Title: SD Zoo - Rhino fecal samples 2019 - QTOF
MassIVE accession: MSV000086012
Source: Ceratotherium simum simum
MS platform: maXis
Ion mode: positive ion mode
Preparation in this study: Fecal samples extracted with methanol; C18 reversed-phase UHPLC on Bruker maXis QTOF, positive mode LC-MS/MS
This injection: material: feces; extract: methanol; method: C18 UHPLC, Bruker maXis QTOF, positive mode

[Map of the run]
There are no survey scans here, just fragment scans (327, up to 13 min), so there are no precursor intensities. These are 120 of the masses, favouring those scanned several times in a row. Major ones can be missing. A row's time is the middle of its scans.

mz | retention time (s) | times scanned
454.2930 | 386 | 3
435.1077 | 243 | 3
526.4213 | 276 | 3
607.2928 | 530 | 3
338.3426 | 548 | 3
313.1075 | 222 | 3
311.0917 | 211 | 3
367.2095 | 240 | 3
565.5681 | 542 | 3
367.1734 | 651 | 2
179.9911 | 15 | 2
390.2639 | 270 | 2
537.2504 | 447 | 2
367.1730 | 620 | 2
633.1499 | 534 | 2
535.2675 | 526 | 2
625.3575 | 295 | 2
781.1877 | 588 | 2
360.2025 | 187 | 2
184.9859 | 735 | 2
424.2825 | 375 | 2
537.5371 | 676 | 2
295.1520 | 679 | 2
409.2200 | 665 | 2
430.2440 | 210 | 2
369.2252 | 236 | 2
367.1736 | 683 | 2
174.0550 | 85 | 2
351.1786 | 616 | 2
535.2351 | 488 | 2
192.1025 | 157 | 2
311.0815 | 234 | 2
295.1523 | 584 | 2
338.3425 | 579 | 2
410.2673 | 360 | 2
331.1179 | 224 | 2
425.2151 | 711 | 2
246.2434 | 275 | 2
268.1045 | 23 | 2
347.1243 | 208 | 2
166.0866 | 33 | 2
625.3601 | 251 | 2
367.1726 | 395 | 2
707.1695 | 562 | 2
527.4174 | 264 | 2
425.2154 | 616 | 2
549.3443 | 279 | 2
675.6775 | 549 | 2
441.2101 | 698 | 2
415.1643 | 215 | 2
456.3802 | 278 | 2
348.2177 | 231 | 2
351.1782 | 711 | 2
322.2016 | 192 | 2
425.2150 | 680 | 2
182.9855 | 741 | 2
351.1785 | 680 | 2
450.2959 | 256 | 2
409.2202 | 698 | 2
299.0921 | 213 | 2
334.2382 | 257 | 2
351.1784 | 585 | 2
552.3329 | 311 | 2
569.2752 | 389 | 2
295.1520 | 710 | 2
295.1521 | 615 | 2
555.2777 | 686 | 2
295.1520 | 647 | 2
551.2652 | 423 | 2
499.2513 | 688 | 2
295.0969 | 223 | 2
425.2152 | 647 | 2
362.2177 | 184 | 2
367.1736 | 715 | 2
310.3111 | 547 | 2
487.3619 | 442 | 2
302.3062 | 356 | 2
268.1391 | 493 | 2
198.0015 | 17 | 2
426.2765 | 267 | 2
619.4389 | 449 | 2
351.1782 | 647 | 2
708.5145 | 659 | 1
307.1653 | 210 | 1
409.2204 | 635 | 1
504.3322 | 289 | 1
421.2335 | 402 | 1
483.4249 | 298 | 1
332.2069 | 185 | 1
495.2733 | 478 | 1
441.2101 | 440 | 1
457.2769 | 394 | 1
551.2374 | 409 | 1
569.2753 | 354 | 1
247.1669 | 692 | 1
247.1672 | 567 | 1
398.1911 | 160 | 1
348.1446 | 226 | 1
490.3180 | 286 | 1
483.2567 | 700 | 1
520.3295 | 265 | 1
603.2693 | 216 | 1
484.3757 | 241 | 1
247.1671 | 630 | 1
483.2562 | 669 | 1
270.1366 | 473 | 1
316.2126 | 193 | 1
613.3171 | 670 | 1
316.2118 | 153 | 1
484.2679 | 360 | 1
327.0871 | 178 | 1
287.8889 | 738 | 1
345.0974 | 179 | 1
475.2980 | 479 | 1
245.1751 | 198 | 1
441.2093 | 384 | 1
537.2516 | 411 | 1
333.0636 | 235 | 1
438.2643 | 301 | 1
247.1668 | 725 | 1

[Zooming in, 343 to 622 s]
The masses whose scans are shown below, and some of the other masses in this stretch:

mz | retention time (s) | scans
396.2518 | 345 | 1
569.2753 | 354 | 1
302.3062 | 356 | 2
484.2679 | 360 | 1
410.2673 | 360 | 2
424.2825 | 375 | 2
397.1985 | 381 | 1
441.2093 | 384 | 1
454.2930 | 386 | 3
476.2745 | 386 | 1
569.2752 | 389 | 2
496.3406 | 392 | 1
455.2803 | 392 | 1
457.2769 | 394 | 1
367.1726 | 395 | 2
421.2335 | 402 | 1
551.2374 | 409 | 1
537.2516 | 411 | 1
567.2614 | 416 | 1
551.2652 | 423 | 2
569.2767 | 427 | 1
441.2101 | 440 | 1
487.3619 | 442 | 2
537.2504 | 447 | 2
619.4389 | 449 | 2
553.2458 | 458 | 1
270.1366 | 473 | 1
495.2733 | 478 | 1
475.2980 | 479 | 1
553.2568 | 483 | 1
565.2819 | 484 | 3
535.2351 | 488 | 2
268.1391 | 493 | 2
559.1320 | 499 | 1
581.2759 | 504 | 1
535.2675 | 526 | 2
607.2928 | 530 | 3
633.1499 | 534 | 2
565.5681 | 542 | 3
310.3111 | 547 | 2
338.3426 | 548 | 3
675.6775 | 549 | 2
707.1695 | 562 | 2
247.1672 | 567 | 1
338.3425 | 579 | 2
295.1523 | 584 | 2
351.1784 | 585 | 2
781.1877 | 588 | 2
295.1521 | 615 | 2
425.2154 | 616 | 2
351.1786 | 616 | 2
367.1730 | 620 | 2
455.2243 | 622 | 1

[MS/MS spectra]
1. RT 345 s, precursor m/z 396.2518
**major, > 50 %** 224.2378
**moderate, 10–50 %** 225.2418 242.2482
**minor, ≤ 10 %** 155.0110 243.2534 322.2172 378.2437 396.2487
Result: C18H39NO6P+; most likely C18H38NO6P as [M+H]+. No structure assigned.
Assigned peaks:
155.0110 C3H8O5P+
224.2378 C15H30N+
242.2482 C15H32NO+
396.2487 precursor

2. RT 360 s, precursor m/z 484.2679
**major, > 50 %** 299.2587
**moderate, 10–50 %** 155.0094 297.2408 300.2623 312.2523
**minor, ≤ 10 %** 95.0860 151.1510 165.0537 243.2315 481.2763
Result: Probably LPS 15:0, C21H42NO9P, as [M+H]+.
Assigned peaks:
95.0860 C7H11+
155.0094 C3H8O5P+
165.0537 C9H9O3+
243.2315 C15H31O2+
297.2408 C18H33O3+
299.2587 C18H35O3+
312.2523 C18H34NO3+

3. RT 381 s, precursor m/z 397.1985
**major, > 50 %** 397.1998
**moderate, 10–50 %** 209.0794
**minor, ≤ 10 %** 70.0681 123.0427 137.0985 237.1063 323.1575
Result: Tentative composition C22H30NaO5+. A better scan would help confirm this.

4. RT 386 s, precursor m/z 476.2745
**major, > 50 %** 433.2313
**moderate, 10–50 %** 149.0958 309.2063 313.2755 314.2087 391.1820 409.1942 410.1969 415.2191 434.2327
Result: Probably LPE 16:0, C21H44NO7P, as [M+Na]+.
Assigned peaks:
149.0958 C10H13O+
313.2755 C19H37O3+
415.2191 C19H37NaO6P+
433.2313 C19H39NaO7P+

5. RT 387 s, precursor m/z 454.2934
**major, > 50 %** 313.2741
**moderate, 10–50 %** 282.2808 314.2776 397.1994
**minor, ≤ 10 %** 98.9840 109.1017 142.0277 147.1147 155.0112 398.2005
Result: Comes out with scan 4, and together they fit one molecule, C21H44NO7P, as [M+Na]+ there and [M+H]+ here. Fragments are those of a lysophosphatidylethanolamine. Mass fits LPE 16:0, C21H44NO7P, as [M+H]+. The spectrum gives chain length, not branching or attachment site.
Assigned peaks:
155.0112 C3H8O5P+
282.2808 C18H36NO+
313.2741 C19H37O3+

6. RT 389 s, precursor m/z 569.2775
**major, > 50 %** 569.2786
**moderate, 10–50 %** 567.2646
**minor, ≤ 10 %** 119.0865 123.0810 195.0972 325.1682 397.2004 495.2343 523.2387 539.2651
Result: Tentative composition C33H37N4O5+. A better scan would help confirm this.
Assigned peaks:
119.0865 C9H11+
123.0810 C8H11O+
195.0972 C6H15N2O5+
539.2651 C32H35N4O4+
569.2786 precursor

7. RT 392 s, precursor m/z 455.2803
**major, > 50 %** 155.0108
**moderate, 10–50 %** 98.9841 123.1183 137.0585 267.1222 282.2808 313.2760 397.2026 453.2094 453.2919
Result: Tentative composition C21H44O8P+. A better scan would help confirm this.
Assigned peaks:
98.9841 H4O4P+
137.0585 C8H9O2+
155.0108 C3H8O5P+
313.2760 C19H37O3+

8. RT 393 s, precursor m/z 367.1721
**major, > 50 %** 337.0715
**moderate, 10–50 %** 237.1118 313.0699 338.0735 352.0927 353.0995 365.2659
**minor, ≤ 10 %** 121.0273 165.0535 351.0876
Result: Tentative composition C17H28NaO7+. The call may need more than this one scan. Some main peaks are unassigned, so the spectrum may be mixed.

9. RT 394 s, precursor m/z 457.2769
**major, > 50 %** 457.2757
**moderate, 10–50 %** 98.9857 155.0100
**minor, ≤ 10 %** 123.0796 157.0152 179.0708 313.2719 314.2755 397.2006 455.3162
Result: Composition C22H42NaO8+; not identified further. This ion alone may not settle the call.

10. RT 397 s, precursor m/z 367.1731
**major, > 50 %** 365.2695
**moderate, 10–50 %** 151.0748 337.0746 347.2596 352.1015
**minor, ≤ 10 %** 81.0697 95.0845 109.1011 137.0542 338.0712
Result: Small ions: 109.1011 C8H13+, 81.0697 C6H9+.

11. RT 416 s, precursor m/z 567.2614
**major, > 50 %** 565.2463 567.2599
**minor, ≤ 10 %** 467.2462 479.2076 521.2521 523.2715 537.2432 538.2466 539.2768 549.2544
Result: Ranked ion formulas (unconfirmed): C33H35N4O5+, score 0.33.

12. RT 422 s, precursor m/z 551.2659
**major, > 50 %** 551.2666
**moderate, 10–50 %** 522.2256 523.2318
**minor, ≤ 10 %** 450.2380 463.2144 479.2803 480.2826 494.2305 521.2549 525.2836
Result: C33H35N4O4+; most likely C33H34N4O4 as [M+H]+. No structure assigned.
Structure candidates for C33H34N4O4 [M+H]+, most likely first:
CCCC1=C(C)c2cc3nc(cc4[nH]c(cc5[nH]c6c(c1n2)C(=O)OC(=O)c6c5C)C(CC)C4C)C(C(C)=O)=C3C, p=0.20
CCC1=C(C)C2=NC1=CC1=NC3=C(C(=O)OC(=O)C3=C1C)C1=NC(=CC3=NC(=C2)C(CC)=C3C)C(C)C1CCCO (in silico), p=0.05
other, p=0.75
Assigned peaks:
463.2144 C29H27N4O2+
479.2803 C31H35N4O+
494.2305 C32H32NO4+
521.2549 C32H33N4O3+
551.2666 precursor

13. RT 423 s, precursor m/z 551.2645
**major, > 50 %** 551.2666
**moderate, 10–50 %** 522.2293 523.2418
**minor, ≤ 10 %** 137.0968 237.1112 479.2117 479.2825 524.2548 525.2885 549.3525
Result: C33H35N4O4+; most likely C33H34N4O4 as [M+H]+. No structure assigned. A better scan would help confirm this.
Structure candidates for C33H34N4O4 [M+H]+, most likely first:
CCCC1=C(C)c2cc3nc(cc4[nH]c(cc5[nH]c6c(c1n2)C(=O)OC(=O)c6c5C)C(CC)C4C)C(C(C)=O)=C3C, p=0.12
CCC1=C(C)C2=NC1=CC1=NC3=C(C(=O)OC(=O)C3=C1C)C1=NC(=CC3=NC(=C2)C(CC)=C3C)C(C)C1CCCO (in silico), p=0.03
other, p=0.85
Assigned peaks:
137.0968 C9H13O+
237.1112 C13H17O4+
479.2117 C29H27N4O3+
479.2825 C31H35N4O+
524.2548 C32H34N3O4+
551.2666 precursor

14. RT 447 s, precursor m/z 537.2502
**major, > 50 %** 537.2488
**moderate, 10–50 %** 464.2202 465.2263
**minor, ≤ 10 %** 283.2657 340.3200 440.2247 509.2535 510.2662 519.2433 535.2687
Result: C32H33N4O4+; most likely C32H32N4O4 as [M+H]+. No structure assigned. Class: Tetrapyrroles and derivatives.
Structure candidates for C32H32N4O4 [M+H]+, most likely first:
C=Cc1c(C)c2cc3nc(cc4[nH]c(cc5nc(cc1[nH]2)C(C)=C5CC)c(C)c4C(=O)O)C(CCC(=O)O)=C3C, p=0.10
CCC1=C(C)C2=CC3=NC(=CC4=NC(=CC5=NC(=CC1=N2)C(C)=C5)C(C)=C4CCC(=O)O)C(CCC(=O)O)=C3C, p=0.06
other, p=0.84
Assigned peaks:
440.2247 C29H30NO3+
464.2202 C31H30NO3+
509.2535 C31H33N4O3+
519.2433 C32H31N4O3+
537.2488 precursor

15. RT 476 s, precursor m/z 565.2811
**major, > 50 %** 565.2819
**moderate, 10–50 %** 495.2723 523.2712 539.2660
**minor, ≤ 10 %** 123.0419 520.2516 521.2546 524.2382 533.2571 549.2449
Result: Losses from the precursor: CH4O to 533.2571, C2H2O to 523.2712.

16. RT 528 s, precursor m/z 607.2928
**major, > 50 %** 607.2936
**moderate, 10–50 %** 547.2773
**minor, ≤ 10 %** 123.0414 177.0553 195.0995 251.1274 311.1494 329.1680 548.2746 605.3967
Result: Tentative composition C36H39N4O5+. A better scan would help confirm this.
Assigned peaks:
177.0553 C10H9O3+
311.1494 C17H19N4O2+
607.2936 precursor

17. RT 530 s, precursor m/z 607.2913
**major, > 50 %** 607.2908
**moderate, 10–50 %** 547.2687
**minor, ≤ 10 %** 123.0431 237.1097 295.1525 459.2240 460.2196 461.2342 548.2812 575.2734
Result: Tentative composition C36H39N4O5+.
Assigned peaks:
461.2342 C30H29N4O+
547.2687 C34H35N4O3+
607.2908 precursor

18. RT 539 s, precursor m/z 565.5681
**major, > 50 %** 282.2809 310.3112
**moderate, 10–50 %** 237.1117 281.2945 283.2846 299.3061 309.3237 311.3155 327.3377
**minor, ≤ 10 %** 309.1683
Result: C36H73N2O2+; most likely C36H72N2O2 as [M+H]+. No structure assigned. A better scan would help confirm this.
Structure candidates for C36H72N2O2 [M+H]+, most likely first:
N-[2-(hexadecanoylamino)ethyl]octadecanamide, CCCCCCCCCCCCCCCCCC(=O)NCCNC(=O)CCCCCCCCCCCCCCC, p=0.15
N-[4-(hexadecanoylamino)butyl]hexadecanamide, CCCCCCCCCCCCCCCC(=O)NCCCCNC(=O)CCCCCCCCCCCCCCC, p=0.07
other, p=0.78
Assigned peaks:
281.2945 C18H37N2+
282.2809 C18H36NO+
299.3061 C18H39N2O+
310.3112 C20H40NO+
327.3377 C20H43N2O+

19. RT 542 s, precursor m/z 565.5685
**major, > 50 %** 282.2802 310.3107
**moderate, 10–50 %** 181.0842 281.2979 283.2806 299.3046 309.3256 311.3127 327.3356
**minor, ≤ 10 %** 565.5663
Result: Likely N-[2-(hexadecanoylamino)ethyl]octadecanamide, CCCCCCCCCCCCCCCCCC(=O)NCCNC(=O)CCCCCCCCCCCCCCC or a close isomer (C36H72N2O2, [M+H]+).
Assigned peaks:
282.2802 C18H36NO+
299.3046 C18H39N2O+
309.3256 C20H41N2+
310.3107 C20H40NO+
327.3356 C20H43N2O+
565.5663 precursor

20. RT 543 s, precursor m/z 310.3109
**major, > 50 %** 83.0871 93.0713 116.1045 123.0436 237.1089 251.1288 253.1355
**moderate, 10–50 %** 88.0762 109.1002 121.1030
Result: Composition C20H40NO+; not identified further. A better scan would help confirm this. Some main peaks are unassigned, so the spectrum may be mixed.

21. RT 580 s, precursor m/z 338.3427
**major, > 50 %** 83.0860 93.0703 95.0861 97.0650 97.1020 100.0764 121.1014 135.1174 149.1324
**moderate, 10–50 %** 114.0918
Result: C22H44NO+; most likely C22H43NO as [M+H]+. No structure assigned.
Assigned peaks:
83.0860 C6H11+
93.0703 C7H9+
95.0861 C7H11+
97.0650 C6H9O+
97.1020 C7H13+
100.0764 C5H10NO+
114.0918 C6H12NO+
121.1014 C9H13+
135.1174 C10H15+
149.1324 C11H17+

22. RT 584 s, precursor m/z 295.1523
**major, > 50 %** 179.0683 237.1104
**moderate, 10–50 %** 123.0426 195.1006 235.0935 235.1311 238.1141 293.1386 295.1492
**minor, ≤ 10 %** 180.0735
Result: Tentative composition C14H24NaO5+.
Structure candidates for C14H24O5 [M+Na]+, most likely first:
1,2-bis[(4S)-2,2-dimethyl-1,3-dioxolan-4-yl]but-3-en-2-ol, C=CC(O)(CC1COC(C)(C)O1)C1COC(C)(C)O1, p=0.16
other, p=0.84
Assigned peaks:
179.0683 C8H12NaO3+
235.0935 C11H16NaO4+
235.1311 C12H20NaO3+
295.1492 precursor

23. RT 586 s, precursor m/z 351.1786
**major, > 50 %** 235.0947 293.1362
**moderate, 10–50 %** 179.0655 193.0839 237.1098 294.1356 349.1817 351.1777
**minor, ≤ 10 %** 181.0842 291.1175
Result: C17H28NaO6+; most likely C17H28O6 as [M+Na]+. No structure assigned.
Assigned peaks:
181.0842 C8H14NaO3+
193.0839 C9H14NaO3+
235.0947 C11H16NaO4+
237.1098 C11H18NaO4+
351.1777 precursor

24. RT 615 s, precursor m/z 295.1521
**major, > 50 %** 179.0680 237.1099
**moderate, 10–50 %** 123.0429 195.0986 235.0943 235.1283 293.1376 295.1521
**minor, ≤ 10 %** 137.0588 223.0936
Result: Tentative composition C14H24NaO5+.
Structure candidates for C14H24O5 [M+Na]+, most likely first:
1,2-bis[(4S)-2,2-dimethyl-1,3-dioxolan-4-yl]but-3-en-2-ol, C=CC(O)(CC1COC(C)(C)O1)C1COC(C)(C)O1, p=0.16
other, p=0.84
Assigned peaks:
137.0588 C8H9O2+
179.0680 C8H12NaO3+
195.0986 C9H16NaO3+
223.0936 C10H16NaO4+
235.0943 C11H16NaO4+
237.1099 C11H18NaO4+
295.1521 precursor

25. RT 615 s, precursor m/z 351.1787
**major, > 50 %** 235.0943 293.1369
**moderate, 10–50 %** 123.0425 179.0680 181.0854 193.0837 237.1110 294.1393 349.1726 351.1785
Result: C17H28NaO6+; most likely C17H28O6 as [M+Na]+. No structure assigned.
Assigned peaks:
179.0680 C8H12NaO3+
181.0854 C10H13O3+
193.0837 C9H14NaO3+
235.0943 C11H16NaO4+

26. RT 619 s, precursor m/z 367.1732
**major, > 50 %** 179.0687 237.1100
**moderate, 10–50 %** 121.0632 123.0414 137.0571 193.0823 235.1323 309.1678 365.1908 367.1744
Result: C17H28NaO7+; most likely C17H28O7 as [M+Na]+. No structure assigned.
Assigned peaks:
121.0632 C6H10NaO+
137.0571 C6H10NaO2+
179.0687 C8H12NaO3+
193.0823 C9H14NaO3+
237.1100 C11H18NaO4+
367.1744 precursor

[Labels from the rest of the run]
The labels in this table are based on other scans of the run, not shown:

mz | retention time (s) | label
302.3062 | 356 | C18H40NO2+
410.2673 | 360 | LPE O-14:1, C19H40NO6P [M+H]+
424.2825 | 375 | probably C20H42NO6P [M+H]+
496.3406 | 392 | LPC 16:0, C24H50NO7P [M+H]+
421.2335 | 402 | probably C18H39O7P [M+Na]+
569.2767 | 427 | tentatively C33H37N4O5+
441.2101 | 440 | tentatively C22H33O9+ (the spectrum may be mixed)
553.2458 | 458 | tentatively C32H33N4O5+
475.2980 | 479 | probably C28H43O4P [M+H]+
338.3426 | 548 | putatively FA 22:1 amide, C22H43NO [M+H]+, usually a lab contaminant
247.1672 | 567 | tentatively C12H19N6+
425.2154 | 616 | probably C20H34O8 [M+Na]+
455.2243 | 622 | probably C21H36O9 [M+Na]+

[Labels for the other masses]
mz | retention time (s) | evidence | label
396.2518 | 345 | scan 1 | probably C18H38NO6P [M+H]+
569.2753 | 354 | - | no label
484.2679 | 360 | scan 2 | likely LPS 15:0, C21H42NO9P [M+H]+
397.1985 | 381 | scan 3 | tentatively C22H30NaO5+
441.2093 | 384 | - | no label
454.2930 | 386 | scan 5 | LPE 16:0, C21H44NO7P [M+H]+
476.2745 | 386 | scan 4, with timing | probably [M+Na]+ of the molecule that gives 454.2930 (LPE 16:0)
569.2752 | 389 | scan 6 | tentatively C33H37N4O5+
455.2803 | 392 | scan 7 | tentatively C21H44O8P+
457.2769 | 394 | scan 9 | probably C22H42NaO8+
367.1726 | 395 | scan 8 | tentatively C17H28NaO7+ (the spectrum may be mixed)
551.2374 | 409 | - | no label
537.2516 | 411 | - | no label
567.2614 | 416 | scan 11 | no label
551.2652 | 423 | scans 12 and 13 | probably C33H34N4O4 [M+H]+
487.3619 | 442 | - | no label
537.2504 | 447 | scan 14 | probably C32H32N4O4 [M+H]+
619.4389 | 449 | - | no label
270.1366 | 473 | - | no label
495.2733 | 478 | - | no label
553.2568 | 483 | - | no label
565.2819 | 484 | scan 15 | no label
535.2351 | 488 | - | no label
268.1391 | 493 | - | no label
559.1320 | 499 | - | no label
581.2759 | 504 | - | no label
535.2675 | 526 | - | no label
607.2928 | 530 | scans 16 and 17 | tentatively C36H39N4O5+
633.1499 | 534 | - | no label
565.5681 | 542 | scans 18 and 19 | likely N-[2-(hexadecanoylamino)ethyl]octadecanamide or an isomer, C36H72N2O2 [M+H]+, usually a lab contaminant
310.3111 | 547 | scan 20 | probably C20H40NO+ (the spectrum may be mixed)
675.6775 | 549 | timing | probably [2M+H]+ of the molecule that gives 338.3426 (putatively FA 22:1 amide), usually a lab contaminant
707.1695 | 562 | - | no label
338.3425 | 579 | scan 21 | probably C22H43NO [M+H]+
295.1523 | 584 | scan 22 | tentatively C14H24NaO5+
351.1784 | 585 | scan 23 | probably C17H28O6 [M+Na]+
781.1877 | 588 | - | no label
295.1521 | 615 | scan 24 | tentatively C14H24NaO5+
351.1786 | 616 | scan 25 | probably C17H28O6 [M+Na]+
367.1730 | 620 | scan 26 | probably C17H28O7 [M+Na]+

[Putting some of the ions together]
- At 386 s, 2 masses probably come from one molecule, LPE 16:0 (C21H44NO7P): 454.2930 [M+H]+ and 476.2745 [M+Na]+.
- At 548 s, 2 masses probably come from one molecule, putatively FA 22:1 amide (C22H43NO), usually a lab contaminant: 338.3426 [M+H]+ and 675.6775 [2M+H]+.